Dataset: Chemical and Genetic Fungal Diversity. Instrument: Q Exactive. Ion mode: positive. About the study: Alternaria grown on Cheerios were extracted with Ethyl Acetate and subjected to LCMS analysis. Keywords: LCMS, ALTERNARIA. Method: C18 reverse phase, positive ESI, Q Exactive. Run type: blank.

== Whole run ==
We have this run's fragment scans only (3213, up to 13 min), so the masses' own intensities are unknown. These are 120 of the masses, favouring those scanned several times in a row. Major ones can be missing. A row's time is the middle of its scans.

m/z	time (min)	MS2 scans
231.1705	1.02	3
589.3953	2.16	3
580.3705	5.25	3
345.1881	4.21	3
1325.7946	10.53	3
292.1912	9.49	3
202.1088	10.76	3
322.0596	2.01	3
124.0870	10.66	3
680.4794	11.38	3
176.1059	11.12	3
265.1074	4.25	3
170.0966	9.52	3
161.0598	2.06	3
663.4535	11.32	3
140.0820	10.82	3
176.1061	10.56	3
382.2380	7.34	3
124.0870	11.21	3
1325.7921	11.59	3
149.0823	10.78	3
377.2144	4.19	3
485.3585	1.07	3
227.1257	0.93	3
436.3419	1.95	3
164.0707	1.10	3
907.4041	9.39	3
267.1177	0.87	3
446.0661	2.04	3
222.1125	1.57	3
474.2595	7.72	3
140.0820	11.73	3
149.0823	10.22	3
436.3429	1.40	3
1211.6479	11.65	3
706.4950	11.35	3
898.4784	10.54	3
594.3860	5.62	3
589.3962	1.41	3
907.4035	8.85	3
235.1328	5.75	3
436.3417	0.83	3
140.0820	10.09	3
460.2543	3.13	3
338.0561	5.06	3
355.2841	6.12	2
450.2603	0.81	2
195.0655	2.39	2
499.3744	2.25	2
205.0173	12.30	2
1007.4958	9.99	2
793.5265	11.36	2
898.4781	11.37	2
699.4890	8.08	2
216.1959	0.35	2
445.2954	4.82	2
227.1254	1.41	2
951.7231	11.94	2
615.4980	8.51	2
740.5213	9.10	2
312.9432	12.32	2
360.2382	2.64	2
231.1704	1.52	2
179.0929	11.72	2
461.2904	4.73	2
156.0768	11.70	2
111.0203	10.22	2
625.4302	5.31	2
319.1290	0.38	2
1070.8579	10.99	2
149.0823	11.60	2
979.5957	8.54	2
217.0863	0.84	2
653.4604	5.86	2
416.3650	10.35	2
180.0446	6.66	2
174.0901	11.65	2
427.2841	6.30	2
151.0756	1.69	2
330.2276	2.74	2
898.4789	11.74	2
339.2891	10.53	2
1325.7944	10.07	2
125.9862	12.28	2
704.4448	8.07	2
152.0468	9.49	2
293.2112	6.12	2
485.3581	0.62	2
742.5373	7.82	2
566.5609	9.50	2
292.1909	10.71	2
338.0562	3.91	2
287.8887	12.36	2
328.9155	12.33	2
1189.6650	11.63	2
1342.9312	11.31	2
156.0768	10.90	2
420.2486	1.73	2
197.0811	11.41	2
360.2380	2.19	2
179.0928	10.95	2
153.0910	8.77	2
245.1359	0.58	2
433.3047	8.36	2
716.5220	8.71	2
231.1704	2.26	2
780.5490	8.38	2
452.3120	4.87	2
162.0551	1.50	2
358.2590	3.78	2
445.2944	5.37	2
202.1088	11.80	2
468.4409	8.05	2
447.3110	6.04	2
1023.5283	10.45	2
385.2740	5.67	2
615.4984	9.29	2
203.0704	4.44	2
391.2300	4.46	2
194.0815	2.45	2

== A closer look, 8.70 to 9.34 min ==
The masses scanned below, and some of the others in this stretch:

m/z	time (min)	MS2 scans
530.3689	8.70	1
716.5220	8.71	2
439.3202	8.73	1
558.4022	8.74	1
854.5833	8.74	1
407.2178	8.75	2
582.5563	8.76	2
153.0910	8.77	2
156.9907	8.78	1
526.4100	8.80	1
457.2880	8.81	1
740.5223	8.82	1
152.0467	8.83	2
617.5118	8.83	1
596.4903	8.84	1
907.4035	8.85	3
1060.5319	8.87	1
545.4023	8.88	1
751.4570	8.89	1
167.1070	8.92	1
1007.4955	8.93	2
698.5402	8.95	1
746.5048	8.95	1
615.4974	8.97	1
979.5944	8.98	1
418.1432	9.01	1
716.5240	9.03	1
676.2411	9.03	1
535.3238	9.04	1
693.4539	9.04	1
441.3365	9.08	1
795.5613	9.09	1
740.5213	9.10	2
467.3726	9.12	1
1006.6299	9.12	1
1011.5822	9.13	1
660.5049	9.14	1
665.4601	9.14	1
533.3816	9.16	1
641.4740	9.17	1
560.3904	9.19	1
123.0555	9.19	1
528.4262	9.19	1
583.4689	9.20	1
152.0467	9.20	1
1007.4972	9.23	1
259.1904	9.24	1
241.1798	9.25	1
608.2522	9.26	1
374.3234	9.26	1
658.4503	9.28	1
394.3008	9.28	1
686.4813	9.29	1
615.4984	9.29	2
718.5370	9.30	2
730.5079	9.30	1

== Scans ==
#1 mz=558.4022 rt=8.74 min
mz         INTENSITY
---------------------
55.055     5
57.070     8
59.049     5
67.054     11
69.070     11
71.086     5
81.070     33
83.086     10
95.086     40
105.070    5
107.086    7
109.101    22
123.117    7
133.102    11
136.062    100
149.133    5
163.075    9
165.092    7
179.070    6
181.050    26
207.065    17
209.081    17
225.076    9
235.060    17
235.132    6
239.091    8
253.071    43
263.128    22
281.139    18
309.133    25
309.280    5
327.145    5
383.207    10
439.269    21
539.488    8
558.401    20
Likely formula C30H52O8 ([M+NH4]+, ion C30H56NO8+). Estimated probability 0.88.
Peak formulas, by exact mass: 55.055 C4H7+; 57.070 C4H9+; 59.049 C3H7O+; 67.054 C5H7+; 69.070 C5H9+; 71.086 C5H11+; 81.070 C6H9+; 83.086 C6H11+; 95.086 C7H11+; 105.070 C8H9+; 107.086 C8H11+; 109.101 C8H13+; 123.117 C9H15+; 133.102 C10H13+; 149.133 C11H17+; 163.075 C10H11O2+; 165.092 C10H13O2+; 179.070 C10H11O3+; 181.050 C9H9O4+; 207.065 C11H11O4+; 209.081 C11H13O4+; 225.076 C11H13O5+; 235.060 C12H11O5+; 239.091 C12H15O5+; 253.071 C12H13O6+; 263.128 C15H19O4+; 281.139 C15H21O5+; 309.280 C20H37O2+; 558.401 C30H56NO8+ (precursor)

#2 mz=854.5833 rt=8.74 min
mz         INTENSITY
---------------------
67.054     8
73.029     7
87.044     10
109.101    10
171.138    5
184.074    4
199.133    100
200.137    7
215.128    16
Fragments with one fitting formula: 109.101 C8H13+, 87.044 C4H7O2+, 73.029 C3H5O2+, 67.054 C5H7+. Formula: undetermined. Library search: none.

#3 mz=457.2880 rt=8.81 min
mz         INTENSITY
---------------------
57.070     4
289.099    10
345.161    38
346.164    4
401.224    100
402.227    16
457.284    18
Tentative composition C28H42O3P+. Estimated probability 0.71.
Candidates for C28H41O3P [M+H]+, with the chance of each: CC(C)(C)c1cc(C(C)(C)C)c2op(O)oc3c(C(C)(C)C)cc(C(C)(C)C)cc3c2c1 0.27; not listed 0.73
Peak formulas, by exact mass: 57.070 C4H9+; 289.099 C16H18O3P+; 345.161 C20H26O3P+; 401.224 C24H34O3P+ (C4H8 lost); 457.284 C28H42O3P+ (precursor)

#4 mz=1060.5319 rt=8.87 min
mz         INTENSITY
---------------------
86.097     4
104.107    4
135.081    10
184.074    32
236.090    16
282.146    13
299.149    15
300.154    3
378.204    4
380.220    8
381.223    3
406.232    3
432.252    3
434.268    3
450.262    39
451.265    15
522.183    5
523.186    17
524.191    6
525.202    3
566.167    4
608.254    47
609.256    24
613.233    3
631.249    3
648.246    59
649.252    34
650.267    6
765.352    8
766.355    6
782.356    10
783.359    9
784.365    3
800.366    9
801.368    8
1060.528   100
Fragments with one fitting formula: 135.081 C9H11O+, 104.107 C5H14NO+, 86.097 C5H12N+. Formula: undetermined. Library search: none.

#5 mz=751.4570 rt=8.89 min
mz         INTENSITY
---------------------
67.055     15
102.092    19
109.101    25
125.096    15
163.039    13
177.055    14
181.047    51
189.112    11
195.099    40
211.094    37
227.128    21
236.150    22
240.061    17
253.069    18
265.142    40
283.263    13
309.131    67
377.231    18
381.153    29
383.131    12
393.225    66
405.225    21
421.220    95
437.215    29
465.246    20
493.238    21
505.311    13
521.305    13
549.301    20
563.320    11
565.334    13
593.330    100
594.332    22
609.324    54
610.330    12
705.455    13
Fragments with one fitting formula: 125.096 C8H13O+, 109.101 C8H13+, 102.092 C5H12NO+, 67.055 C5H7+. Formula: undetermined. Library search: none.

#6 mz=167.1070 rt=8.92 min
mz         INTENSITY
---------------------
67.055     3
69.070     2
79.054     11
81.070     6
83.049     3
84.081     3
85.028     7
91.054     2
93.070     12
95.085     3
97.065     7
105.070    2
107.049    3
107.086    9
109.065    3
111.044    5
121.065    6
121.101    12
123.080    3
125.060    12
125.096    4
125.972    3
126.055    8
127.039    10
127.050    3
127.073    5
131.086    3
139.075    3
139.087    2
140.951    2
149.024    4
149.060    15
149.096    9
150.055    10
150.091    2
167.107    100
Mass differences fit H2O to 149.096, C3H6 to 125.060, CH2O2 to 121.101, C2H4O2 to 107.086. Fragments with one fitting formula: 149.096 C10H13O+, 139.087 C7H11N2O+, 125.096 C8H13O+, 125.060 C7H9O2+, 123.080 C8H11O+, 121.101 C9H13+, 121.065 C8H9O+, 111.044 C6H7O2+, 109.065 C7H9O+, 107.086 C8H11+, 107.049 C7H7O+, 105.070 C8H9+, 97.065 C6H9O+, 95.085 C7H11+, 93.070 C7H9+, 91.054 C7H7+, 85.028 C4H5O2+, 83.049 C5H7O+, 81.070 C6H9+, 79.054 C6H7+, 69.070 C5H9+, 67.055 C5H7+. Formula: undetermined. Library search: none.

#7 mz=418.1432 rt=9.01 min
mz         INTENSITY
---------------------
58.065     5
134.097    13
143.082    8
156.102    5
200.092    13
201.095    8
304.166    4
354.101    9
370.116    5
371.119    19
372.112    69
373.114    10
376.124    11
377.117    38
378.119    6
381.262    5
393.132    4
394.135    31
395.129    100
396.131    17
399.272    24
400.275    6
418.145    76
Fragments with one fitting formula: 156.102 C8H14NO2+, 143.082 C6H11N2O2+, 134.097 C9H12N+, 58.065 C3H8N+. Formula: undetermined. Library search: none.

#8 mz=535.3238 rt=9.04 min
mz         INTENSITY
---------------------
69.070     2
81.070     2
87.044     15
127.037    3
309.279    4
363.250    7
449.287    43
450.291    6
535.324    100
Fragments with one fitting formula: 87.044 C4H7O2+. Formula: undetermined. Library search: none.

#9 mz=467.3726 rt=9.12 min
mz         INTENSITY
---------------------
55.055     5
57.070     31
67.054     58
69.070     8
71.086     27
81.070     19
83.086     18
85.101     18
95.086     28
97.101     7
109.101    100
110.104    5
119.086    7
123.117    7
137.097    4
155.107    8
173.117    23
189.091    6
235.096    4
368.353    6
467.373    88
Tentative composition C28H51O5+. Estimated probability 0.81.
Peak formulas, by exact mass: 55.055 C4H7+; 57.070 C4H9+; 67.054 C5H7+; 69.070 C5H9+; 71.086 C5H11+; 81.070 C6H9+; 83.086 C6H11+; 85.101 C6H13+; 95.086 C7H11+; 97.101 C7H13+; 109.101 C8H13+; 119.086 C9H11+; 123.117 C9H15+; 137.097 C9H13O+; 155.107 C9H15O2+; 173.117 C9H17O3+; 189.091 C12H13O2+; 467.373 C28H51O5+ (precursor)

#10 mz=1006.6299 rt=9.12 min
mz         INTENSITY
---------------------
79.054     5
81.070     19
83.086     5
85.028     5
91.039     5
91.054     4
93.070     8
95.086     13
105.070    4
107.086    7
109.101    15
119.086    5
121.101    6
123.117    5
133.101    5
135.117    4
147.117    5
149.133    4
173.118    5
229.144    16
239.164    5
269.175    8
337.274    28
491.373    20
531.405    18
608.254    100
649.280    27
Fragments with one fitting formula: 147.117 C11H15+, 121.101 C9H13+, 109.101 C8H13+, 107.086 C8H11+, 95.086 C7H11+, 93.070 C7H9+, 85.028 C4H5O2+, 83.086 C6H11+, 81.070 C6H9+. Formula: undetermined. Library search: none.

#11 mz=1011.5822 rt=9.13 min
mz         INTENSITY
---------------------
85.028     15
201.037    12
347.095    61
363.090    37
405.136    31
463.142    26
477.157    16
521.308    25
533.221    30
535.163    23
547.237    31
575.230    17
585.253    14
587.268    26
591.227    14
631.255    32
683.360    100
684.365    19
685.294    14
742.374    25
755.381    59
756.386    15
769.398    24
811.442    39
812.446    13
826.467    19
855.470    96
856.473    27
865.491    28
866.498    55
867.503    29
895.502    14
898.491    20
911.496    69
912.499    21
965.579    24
Mass differences fit CH2O2 to 965.579. Fragments with one fitting formula: 85.028 C4H5O2+. Formula: undetermined. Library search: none.

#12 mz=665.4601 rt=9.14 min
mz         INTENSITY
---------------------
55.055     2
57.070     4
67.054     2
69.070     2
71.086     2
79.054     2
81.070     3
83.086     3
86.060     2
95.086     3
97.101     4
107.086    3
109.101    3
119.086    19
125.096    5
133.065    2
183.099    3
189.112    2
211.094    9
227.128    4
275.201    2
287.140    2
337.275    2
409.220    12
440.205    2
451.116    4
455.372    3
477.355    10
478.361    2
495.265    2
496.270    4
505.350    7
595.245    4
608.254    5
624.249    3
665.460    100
Tentative composition C36H66NaO9+.
Peak formulas, by exact mass: 55.055 C4H7+; 57.070 C4H9+; 67.054 C5H7+; 69.070 C5H9+; 71.086 C5H11+; 79.054 C6H7+; 81.070 C6H9+; 83.086 C6H11+; 95.086 C7H11+; 97.101 C7H13+; 107.086 C8H11+; 109.101 C8H13+; 119.086 C9H11+; 125.096 C8H13O+; 133.065 C9H9O+; 183.099 C8H16NaO3+; 189.112 C9H17O4+; 211.094 C9H16NaO4+; 227.128 C12H19O4+; 275.201 C18H27O2+; 337.275 C21H37O3+; 409.220 C20H34NaO7+; 477.355 C27H50NaO5+; 505.350 C28H50NaO6+; 665.460 C36H66NaO9+ (precursor)

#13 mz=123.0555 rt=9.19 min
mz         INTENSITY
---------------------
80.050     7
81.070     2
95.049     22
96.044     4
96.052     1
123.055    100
Ion formula C6H7N2O+; adduct and structure open.

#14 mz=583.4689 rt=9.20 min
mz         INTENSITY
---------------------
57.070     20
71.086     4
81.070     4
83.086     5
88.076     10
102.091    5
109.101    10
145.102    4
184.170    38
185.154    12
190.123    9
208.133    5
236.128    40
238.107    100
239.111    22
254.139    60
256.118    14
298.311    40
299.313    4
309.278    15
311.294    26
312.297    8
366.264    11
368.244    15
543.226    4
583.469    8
Tentative composition C36H64NaO4+. Another ion of the same compound would help confirm this. Much of the strong signal is not assigned to this ion.

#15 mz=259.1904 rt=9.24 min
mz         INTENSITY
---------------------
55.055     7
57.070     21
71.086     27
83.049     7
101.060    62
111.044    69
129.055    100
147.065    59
[M+H]+ of C14H26O4; probably Mono(2-ethylhexyl) adipate, CCCCC(CC)COC(=O)CCCCC(=O)O or a near isomer. Estimated probability 0.83.
Candidates for C14H26O4 [M+H]+, with the chance of each: Mono(2-ethylhexyl) adipate, CCCCC(CC)COC(=O)CCCCC(=O)O 0.40; Diisobutyl adipate, CC(C)COC(=O)CCCCC(=O)OCC(C)C 0.04; not listed 0.56
Peak formulas, by exact mass: 55.055 C4H7+; 57.070 C4H9+; 71.086 C5H11+; 83.049 C5H7O+; 101.060 C5H9O2+; 111.044 C6H7O2+; 129.055 C6H9O3+; 147.065 C6H11O4+

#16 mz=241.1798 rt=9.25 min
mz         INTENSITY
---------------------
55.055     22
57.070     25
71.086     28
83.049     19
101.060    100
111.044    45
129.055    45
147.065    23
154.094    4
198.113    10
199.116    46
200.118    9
Comes out with scan 15, and together they fit one molecule, C14H26O4, as [M+H]+ there and [M+H-H2O]+ here. [M+H-H2O]+ of C14H26O4; a weak lead is Mono(2-ethylhexyl) adipate, CCCCC(CC)COC(=O)CCCCC(=O)O or something close to it. Estimated probability 0.51.
Peak formulas, by exact mass: 55.055 C4H7+; 57.070 C4H9+; 71.086 C5H11+; 83.049 C5H7O+; 101.060 C5H9O2+; 111.044 C6H7O2+; 129.055 C6H9O3+

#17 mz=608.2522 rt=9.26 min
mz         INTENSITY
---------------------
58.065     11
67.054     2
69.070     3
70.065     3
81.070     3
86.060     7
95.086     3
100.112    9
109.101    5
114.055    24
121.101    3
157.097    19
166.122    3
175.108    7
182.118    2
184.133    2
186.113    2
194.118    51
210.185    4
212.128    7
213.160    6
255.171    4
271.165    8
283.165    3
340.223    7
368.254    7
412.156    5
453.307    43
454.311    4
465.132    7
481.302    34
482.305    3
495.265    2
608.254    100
Fragments with one fitting formula: 166.122 C10H16NO+, 157.097 C7H13N2O2+, 121.101 C9H13+, 114.055 C5H8NO2+, 109.101 C8H13+, 100.112 C6H14N+, 95.086 C7H11+, 86.060 C4H8NO+, 81.070 C6H9+, 70.065 C4H8N+, 69.070 C5H9+, 58.065 C3H8N+. Formula: undetermined. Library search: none.

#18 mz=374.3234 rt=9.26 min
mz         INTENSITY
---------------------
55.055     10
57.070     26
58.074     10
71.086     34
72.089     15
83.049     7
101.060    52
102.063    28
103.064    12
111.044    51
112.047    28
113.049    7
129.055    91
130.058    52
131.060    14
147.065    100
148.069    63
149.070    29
Fragments with one fitting formula: 147.065 C6H11O4+, 129.055 C6H9O3+, 111.044 C6H7O2+, 101.060 C5H9O2+, 83.049 C5H7O+, 71.086 C5H11+, 57.070 C4H9+, 55.055 C4H7+. Formula: undetermined. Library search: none.

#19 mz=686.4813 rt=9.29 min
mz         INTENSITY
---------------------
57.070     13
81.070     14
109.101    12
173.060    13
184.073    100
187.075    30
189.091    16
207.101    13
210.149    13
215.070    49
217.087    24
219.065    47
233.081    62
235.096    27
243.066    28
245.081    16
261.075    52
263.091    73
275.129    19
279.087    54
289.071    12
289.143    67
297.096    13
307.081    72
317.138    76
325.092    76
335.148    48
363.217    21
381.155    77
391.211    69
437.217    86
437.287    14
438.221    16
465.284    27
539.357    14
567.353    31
Fragments with one fitting formula: 109.101 C8H13+, 81.070 C6H9+, 57.070 C4H9+. Formula: undetermined. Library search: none.

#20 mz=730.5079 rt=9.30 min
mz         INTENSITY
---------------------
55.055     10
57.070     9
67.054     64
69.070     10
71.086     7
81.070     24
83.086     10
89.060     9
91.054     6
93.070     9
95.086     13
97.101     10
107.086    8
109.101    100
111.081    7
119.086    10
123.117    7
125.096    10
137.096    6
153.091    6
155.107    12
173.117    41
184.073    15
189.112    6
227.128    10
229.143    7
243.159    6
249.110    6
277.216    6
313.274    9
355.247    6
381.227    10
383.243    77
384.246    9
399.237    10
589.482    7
Fragments with one fitting formula: 173.117 C9H17O3+, 155.107 C9H15O2+, 137.096 C9H13O+, 125.096 C8H13O+, 123.117 C9H15+, 119.086 C9H11+, 111.081 C7H11O+, 109.101 C8H13+, 107.086 C8H11+, 97.101 C7H13+, 95.086 C7H11+, 93.070 C7H9+, 91.054 C7H7+, 89.060 C4H9O2+, 83.086 C6H11+, 81.070 C6H9+, 71.086 C5H11+, 69.070 C5H9+, 67.054 C5H7+, 57.070 C4H9+, 55.055 C4H7+. Formula candidates: C39H72NO11+ 0.20. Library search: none.

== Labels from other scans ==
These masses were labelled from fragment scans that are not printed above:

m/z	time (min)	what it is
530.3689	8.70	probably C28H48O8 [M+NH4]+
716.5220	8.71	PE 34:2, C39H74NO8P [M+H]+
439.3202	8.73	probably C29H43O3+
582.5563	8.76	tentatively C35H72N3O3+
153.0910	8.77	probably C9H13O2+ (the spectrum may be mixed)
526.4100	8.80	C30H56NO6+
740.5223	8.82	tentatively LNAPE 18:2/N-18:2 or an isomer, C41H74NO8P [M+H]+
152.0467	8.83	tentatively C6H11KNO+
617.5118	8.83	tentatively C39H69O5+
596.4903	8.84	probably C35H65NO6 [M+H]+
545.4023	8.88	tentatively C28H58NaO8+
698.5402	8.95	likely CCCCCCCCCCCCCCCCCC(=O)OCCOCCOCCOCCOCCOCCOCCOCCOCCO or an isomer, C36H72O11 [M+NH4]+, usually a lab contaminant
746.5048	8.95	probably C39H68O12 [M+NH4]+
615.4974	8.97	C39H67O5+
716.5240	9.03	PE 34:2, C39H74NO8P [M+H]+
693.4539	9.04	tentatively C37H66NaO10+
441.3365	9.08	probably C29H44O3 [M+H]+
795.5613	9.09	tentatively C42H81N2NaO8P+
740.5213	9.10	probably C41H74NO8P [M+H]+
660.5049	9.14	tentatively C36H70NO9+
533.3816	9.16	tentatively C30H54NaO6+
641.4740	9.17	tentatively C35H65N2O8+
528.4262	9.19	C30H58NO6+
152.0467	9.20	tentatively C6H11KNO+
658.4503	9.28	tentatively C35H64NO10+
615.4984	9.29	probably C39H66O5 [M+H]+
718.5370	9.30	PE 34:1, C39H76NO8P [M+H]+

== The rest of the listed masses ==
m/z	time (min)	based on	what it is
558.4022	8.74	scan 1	probably C30H52O8 [M+NH4]+
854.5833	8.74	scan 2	unassigned
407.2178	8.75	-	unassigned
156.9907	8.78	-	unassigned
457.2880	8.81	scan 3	tentatively C28H42O3P+
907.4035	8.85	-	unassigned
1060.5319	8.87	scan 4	unassigned
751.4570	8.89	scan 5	unassigned
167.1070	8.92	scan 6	unassigned
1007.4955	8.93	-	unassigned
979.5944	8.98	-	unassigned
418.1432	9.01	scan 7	unassigned
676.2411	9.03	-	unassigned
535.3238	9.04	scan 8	unassigned
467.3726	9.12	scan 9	tentatively C28H51O5+
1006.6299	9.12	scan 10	unassigned
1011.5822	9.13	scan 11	unassigned
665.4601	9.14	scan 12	tentatively C36H66NaO9+
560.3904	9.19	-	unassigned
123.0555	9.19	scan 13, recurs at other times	probably C6H7N2O+ (perhaps background, or a peak's tail)
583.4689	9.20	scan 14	tentatively C36H64NaO4+ (the spectrum may be mixed)
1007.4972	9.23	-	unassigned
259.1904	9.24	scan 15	likely Mono(2-ethylhexyl) adipate or an isomer, C14H26O4 [M+H]+, usually a lab contaminant
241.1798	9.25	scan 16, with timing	probably [M+H-H2O]+ of the molecule that gives 259.1904 (likely Mono(2-ethylhexyl) adipate or an isomer), usually a lab contaminant
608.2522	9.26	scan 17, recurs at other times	unassigned (perhaps background, or a peak's tail)
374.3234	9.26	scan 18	unassigned
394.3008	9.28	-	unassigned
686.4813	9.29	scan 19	unassigned
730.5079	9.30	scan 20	unassigned

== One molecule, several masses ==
- At 9.24 min, 2 masses probably come from one molecule, likely Mono(2-ethylhexyl) adipate or an isomer (C14H26O4), usually a lab contaminant: 259.1904 [M+H]+ and 241.1798 [M+H-H2O]+.